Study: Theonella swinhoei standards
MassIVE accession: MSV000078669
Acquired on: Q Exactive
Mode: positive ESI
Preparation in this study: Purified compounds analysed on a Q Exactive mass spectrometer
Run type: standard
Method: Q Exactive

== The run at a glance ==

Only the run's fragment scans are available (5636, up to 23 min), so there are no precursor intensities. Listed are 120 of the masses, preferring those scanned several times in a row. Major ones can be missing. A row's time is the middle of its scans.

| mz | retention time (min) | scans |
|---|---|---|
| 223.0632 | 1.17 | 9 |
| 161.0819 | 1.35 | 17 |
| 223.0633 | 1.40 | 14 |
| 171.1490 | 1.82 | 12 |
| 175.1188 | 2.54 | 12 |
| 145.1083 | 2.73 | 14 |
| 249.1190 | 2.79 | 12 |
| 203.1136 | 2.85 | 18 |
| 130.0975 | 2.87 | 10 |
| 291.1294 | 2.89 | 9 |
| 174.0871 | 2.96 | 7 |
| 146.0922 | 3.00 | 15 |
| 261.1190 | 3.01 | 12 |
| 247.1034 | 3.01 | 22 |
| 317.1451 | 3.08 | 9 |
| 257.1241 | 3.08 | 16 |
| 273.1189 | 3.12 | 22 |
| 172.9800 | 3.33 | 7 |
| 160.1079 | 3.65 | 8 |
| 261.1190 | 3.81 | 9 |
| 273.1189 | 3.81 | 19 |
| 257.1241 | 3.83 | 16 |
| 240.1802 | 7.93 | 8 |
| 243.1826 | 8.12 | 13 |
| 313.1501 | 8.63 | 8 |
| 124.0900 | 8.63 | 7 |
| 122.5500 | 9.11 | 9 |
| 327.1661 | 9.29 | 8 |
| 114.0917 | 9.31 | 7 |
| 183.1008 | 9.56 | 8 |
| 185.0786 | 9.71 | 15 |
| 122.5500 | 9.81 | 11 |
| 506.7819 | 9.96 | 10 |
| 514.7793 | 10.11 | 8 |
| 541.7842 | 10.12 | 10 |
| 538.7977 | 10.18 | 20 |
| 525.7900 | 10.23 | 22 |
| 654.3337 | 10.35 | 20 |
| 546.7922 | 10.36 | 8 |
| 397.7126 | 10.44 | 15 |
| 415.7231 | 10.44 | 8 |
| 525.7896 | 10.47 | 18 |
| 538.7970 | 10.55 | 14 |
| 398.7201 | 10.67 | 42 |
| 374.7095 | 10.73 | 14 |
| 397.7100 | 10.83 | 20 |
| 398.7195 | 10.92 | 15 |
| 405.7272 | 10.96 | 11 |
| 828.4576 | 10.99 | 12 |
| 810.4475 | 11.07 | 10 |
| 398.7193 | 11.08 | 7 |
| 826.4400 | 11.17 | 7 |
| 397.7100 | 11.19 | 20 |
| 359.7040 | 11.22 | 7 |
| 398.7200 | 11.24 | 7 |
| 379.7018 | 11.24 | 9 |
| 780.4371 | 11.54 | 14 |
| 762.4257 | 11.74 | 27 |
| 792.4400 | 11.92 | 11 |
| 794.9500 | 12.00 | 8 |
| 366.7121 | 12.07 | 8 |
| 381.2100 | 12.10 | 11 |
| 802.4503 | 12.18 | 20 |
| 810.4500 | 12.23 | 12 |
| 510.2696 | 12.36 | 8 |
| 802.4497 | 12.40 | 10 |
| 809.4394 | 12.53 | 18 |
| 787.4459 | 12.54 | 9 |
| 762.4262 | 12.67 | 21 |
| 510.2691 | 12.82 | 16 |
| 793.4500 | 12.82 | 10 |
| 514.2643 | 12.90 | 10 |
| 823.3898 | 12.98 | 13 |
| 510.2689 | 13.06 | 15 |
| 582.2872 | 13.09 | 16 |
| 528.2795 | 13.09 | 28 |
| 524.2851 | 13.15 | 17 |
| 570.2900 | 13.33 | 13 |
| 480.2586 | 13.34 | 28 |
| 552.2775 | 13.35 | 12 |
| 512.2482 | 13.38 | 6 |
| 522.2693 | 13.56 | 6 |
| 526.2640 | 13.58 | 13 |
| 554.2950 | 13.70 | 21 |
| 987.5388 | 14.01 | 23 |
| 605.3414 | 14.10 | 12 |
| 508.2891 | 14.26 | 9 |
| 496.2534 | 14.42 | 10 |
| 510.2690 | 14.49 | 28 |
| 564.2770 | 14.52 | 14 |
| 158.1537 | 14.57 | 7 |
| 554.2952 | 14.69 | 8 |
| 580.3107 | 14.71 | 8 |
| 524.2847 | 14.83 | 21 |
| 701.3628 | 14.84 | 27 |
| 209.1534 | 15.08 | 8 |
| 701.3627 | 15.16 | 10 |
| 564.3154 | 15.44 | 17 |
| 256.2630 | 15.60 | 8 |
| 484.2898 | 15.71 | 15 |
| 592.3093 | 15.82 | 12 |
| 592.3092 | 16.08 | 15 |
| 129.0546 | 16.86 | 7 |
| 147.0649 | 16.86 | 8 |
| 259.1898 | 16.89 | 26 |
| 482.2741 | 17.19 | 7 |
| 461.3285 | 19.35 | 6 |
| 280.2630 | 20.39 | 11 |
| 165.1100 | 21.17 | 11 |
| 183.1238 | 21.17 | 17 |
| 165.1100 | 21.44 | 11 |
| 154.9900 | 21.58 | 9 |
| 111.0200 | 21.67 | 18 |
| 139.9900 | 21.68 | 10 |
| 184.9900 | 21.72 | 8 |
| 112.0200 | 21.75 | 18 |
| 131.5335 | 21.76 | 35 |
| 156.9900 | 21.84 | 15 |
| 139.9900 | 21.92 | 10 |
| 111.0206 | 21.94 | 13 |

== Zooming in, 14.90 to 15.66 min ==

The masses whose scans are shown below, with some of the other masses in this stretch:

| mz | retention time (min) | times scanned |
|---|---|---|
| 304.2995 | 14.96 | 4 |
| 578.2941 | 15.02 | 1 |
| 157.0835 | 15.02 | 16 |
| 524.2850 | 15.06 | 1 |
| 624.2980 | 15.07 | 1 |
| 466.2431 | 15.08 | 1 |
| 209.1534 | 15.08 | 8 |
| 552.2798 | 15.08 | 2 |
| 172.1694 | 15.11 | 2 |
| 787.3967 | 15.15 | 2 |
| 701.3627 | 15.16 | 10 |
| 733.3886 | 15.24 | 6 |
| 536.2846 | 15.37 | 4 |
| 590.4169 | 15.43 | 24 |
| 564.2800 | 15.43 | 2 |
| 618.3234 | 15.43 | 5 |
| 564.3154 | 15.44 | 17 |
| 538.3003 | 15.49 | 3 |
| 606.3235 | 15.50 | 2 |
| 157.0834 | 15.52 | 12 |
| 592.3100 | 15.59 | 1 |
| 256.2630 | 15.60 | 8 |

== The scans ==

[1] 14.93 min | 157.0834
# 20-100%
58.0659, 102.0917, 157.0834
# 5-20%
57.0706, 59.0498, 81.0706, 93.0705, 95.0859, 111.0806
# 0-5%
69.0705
Small ions: 59.0498 C3H7O+, 57.0706 C4H9+.

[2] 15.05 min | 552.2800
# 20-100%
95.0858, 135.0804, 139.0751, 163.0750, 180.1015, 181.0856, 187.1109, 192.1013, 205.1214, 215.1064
Small ions: 95.0858 C7H11+.

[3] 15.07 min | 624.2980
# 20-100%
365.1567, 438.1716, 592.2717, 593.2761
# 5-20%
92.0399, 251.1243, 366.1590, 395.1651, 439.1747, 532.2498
Likely formula C29H47NO12 ([M+Na]+, ion C29H47NNaO12+). Estimated probability 0.72.
Candidates for C29H47NO12 [M+Na]+, with the chance of each:
- C=C1CC(OC)(C(O)C(=O)NC2OCOC3C2OC(CC(CCCC=O)OC(C)=O)C(C)(CO)C3OC)OC(C)C1C (in silico): 11%
- none of these: 89%
Peak formulas, by exact mass:
- m/z 365.1567 C17H26NaO7+
- m/z 592.2717 C28H43NNaO11+

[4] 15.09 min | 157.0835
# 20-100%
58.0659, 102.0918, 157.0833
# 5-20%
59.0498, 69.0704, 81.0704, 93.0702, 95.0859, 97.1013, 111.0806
Ion formula probably C6H14NaO3+. This spectrum alone may not be enough to confirm it.

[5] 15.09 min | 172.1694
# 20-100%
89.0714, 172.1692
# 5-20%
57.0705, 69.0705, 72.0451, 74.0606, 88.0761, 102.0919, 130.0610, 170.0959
Likely formula C10H21NO ([M+H]+, ion C10H22NO+). Estimated probability 0.98.
Candidates for C10H21NO [M+H]+, with the chance of each:
- Decanamide, CCCCCCCCCC(N)=O: 32%
- none of these: 68%
Peak formulas, by exact mass:
- m/z 57.0705 C4H9+
- m/z 69.0705 C5H9+
- m/z 72.0451 C3H6NO+
- m/z 74.0606 C3H8NO+
- m/z 88.0761 C4H10NO+
- m/z 102.0919 C5H12NO+
- m/z 172.1692 precursor

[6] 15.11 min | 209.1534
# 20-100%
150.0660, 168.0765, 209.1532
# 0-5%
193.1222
Ion formula probably C13H21O2+. This spectrum alone may not be enough to confirm it. Much of the strong signal is not assigned to this ion.

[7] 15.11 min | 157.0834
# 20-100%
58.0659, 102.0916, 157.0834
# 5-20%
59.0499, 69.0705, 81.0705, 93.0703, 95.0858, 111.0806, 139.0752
Ion formula probably C6H14NaO3+. This spectrum alone may not be enough to confirm it.

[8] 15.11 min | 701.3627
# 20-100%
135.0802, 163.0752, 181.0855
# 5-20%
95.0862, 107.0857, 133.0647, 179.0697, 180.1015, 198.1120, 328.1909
Small ions: 107.0857 C8H11+, 95.0862 C7H11+.

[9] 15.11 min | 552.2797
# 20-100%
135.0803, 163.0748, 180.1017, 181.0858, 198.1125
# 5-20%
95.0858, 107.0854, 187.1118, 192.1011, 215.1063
Small ions: 107.0854 C8H11+, 95.0858 C7H11+.

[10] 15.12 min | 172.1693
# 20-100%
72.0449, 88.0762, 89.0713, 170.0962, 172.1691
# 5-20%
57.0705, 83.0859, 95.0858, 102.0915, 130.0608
Likely formula C10H21NO ([M+H]+, ion C10H22NO+). Estimated probability 0.98.
Candidates for C10H21NO [M+H]+, with the chance of each:
- Decanamide, CCCCCCCCCC(N)=O: 32%
- none of these: 68%
Peak formulas, by exact mass:
- m/z 57.0705 C4H9+
- m/z 72.0449 C3H6NO+
- m/z 83.0859 C6H11+
- m/z 88.0762 C4H10NO+
- m/z 95.0858 C7H11+
- m/z 102.0915 C5H12NO+
- m/z 172.1691 precursor

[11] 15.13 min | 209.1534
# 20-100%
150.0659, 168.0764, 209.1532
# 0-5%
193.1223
Ion formula probably C13H21O2+. This spectrum alone may not be enough to confirm it. Much of the strong signal is not assigned to this ion.

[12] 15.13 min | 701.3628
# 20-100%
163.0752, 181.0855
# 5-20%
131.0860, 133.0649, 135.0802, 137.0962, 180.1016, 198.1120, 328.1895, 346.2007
Small ions: 131.0860 C10H11+.

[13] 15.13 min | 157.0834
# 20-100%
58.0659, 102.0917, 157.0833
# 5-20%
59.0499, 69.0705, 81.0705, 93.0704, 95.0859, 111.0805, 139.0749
Ion formula probably C6H14NaO3+. This spectrum alone may not be enough to confirm it.

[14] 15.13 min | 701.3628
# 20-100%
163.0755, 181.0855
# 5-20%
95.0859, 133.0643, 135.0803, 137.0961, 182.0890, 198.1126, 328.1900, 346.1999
Small ions: 95.0859 C7H11+.

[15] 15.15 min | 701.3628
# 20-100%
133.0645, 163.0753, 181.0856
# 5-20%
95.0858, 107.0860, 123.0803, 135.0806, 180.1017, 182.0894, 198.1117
Small ions: 107.0860 C8H11+, 95.0858 C7H11+. Formula candidates: C37H53N2O11+ 0.11.

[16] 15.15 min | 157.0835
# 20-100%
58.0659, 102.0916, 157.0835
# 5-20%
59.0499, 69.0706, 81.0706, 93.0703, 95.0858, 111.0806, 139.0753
Small ions: 59.0499 C3H7O+.

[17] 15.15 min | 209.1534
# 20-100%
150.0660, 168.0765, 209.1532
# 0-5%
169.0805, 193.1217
Ion formula probably C13H21O2+. This spectrum alone may not be enough to confirm it. Much of the strong signal is not assigned to this ion.

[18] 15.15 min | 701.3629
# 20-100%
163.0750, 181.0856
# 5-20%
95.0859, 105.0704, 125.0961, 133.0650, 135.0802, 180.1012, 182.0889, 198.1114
Small ions: 105.0704 C8H9+, 95.0859 C7H11+.

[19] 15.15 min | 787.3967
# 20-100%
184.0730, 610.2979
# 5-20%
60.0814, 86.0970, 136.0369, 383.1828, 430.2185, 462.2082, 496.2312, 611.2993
Small ions: 86.0970 C5H12N+, 60.0814 C3H10N+.

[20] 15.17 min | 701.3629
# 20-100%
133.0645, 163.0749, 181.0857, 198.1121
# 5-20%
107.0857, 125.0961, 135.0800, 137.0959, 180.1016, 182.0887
Small ions: 107.0857 C8H11+.

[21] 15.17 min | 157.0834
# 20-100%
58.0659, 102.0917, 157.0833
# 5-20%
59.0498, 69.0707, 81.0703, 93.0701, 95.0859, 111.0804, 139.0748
Small ions: 59.0498 C3H7O+.

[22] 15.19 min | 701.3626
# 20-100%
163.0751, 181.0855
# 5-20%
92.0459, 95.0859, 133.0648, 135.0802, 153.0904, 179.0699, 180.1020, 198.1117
Small ions: 95.0859 C7H11+.

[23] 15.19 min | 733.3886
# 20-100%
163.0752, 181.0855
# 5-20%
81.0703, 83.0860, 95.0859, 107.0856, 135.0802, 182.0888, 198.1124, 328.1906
Small ions: 107.0856 C8H11+, 95.0859 C7H11+, 83.0860 C6H11+, 81.0703 C6H9+.

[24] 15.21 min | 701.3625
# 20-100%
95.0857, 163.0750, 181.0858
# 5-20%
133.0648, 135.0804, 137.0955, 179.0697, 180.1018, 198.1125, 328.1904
Small ions: 95.0857 C7H11+.

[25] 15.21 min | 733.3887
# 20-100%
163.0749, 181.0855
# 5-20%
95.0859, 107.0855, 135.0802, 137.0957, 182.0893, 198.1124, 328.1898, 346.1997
Small ions: 107.0855 C8H11+, 95.0859 C7H11+.

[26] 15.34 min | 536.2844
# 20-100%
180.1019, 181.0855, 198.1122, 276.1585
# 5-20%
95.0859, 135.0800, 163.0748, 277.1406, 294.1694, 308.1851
Ion formula probably C28H42NO9+. Estimated probability 0.90.
Peak formulas, by exact mass:
- m/z 95.0859 C7H11+
- m/z 135.0800 C9H11O+
- m/z 163.0748 C10H11O2+
- m/z 180.1019 C10H14NO2+
- m/z 181.0855 C10H13O3+
- m/z 198.1122 C10H16NO3+
- m/z 294.1694 C16H24NO4+
- m/z 308.1851 C17H26NO4+

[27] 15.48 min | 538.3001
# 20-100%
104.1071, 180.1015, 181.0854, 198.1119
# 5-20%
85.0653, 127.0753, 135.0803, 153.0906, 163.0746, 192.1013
The ion is C28H44NO9+. Estimated probability 0.92. Class: Pyranodioxins.
Peak formulas, by exact mass:
- m/z 85.0653 C5H9O+
- m/z 104.1071 C5H14NO+
- m/z 127.0753 C7H11O2+
- m/z 135.0803 C9H11O+
- m/z 153.0906 C9H13O2+
- m/z 180.1015 C10H14NO2+
- m/z 181.0854 C10H13O3+

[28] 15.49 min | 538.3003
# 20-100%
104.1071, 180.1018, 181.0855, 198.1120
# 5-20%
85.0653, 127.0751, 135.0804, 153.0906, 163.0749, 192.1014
The ion is C28H44NO9+. Estimated probability 0.92. Class: Pyranodioxins.
Peak formulas, by exact mass:
- m/z 85.0653 C5H9O+
- m/z 104.1071 C5H14NO+
- m/z 127.0751 C7H11O2+
- m/z 135.0804 C9H11O+
- m/z 153.0906 C9H13O2+
- m/z 163.0749 C10H11O2+
- m/z 180.1018 C10H14NO2+
- m/z 181.0855 C10H13O3+

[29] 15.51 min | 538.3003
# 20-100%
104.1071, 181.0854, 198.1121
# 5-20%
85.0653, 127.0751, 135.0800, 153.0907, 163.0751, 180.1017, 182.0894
The ion is C28H44NO9+. Estimated probability 0.92. Class: Pyranodioxins.
Peak formulas, by exact mass:
- m/z 85.0653 C5H9O+
- m/z 104.1071 C5H14NO+
- m/z 127.0751 C7H11O2+
- m/z 135.0800 C9H11O+
- m/z 153.0907 C9H13O2+
- m/z 163.0751 C10H11O2+
- m/z 180.1017 C10H14NO2+
- m/z 181.0854 C10H13O3+
- m/z 198.1121 C10H16NO3+

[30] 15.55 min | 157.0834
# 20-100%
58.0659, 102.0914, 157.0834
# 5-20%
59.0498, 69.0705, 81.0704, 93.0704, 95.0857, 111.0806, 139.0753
Small ions: 59.0498 C3H7O+.

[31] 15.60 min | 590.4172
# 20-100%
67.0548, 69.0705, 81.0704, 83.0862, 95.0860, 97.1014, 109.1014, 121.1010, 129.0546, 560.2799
A weak lead: LPE 26:2, C31H60NO7P, [M+H]+. Estimated probability 0.79.
Peak formulas, by exact mass:
- m/z 67.0548 C5H7+
- m/z 69.0705 C5H9+
- m/z 81.0704 C6H9+
- m/z 83.0862 C6H11+
- m/z 95.0860 C7H11+
- m/z 97.1014 C7H13+
- m/z 109.1014 C8H13+
- m/z 121.1010 C9H13+
- m/z 129.0546 C6H9O3+

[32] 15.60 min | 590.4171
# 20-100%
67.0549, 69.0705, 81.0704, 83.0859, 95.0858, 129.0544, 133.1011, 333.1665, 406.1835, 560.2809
Ion formula probably C31H61NO7P+. Estimated probability 0.80.
Peak formulas, by exact mass:
- m/z 67.0549 C5H7+
- m/z 69.0705 C5H9+
- m/z 81.0704 C6H9+
- m/z 83.0859 C6H11+
- m/z 95.0858 C7H11+
- m/z 129.0544 C6H9O3+
- m/z 133.1011 C10H13+

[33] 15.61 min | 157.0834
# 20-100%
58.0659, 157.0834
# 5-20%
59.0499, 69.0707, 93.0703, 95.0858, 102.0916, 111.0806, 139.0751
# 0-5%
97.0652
Small ions: 59.0499 C3H7O+.

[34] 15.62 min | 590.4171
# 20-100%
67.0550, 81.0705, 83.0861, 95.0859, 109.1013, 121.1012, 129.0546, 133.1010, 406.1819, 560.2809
A weak lead: LPE 26:2, C31H60NO7P, [M+H]+. Estimated probability 0.80.
Peak formulas, by exact mass:
- m/z 67.0550 C5H7+
- m/z 81.0705 C6H9+
- m/z 83.0861 C6H11+
- m/z 95.0859 C7H11+
- m/z 109.1013 C8H13+
- m/z 121.1012 C9H13+
- m/z 129.0546 C6H9O3+
- m/z 133.1010 C10H13+

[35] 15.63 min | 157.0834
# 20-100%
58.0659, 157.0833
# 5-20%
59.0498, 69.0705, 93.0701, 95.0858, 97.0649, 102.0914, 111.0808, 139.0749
Small ions: 59.0498 C3H7O+.

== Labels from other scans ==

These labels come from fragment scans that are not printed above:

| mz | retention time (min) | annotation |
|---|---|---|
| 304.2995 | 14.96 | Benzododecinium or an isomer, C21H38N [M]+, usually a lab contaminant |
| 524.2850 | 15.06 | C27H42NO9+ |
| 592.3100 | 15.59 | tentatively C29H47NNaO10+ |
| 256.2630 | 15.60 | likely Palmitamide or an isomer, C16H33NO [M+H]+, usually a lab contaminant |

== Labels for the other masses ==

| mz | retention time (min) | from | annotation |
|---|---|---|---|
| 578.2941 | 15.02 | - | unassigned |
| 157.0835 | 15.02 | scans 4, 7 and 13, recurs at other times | tentatively C6H14NaO3+ (perhaps background, or a peak's tail) |
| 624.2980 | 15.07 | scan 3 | probably C29H47NO12 [M+Na]+ |
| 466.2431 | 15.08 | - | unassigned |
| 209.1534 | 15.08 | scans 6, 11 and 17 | tentatively C13H21O2+ (the spectrum may be mixed) |
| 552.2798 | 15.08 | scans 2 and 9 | unassigned |
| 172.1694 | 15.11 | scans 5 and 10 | probably C10H21NO [M+H]+ |
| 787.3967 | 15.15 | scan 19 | unassigned |
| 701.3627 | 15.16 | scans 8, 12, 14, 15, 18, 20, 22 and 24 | unassigned |
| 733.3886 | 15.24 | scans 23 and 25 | unassigned |
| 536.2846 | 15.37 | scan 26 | tentatively C28H42NO9+ |
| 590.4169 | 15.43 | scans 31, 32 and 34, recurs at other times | tentatively LPE 26:2, C31H60NO7P [M+H]+ (perhaps background, or a peak's tail) |
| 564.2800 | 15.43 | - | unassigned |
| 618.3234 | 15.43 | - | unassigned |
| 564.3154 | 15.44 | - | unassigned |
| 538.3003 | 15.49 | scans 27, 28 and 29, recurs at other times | C28H44NO9+ (perhaps background, or a peak's tail) |
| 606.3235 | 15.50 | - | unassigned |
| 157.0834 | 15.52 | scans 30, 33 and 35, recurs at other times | unassigned (perhaps background, or a peak's tail) |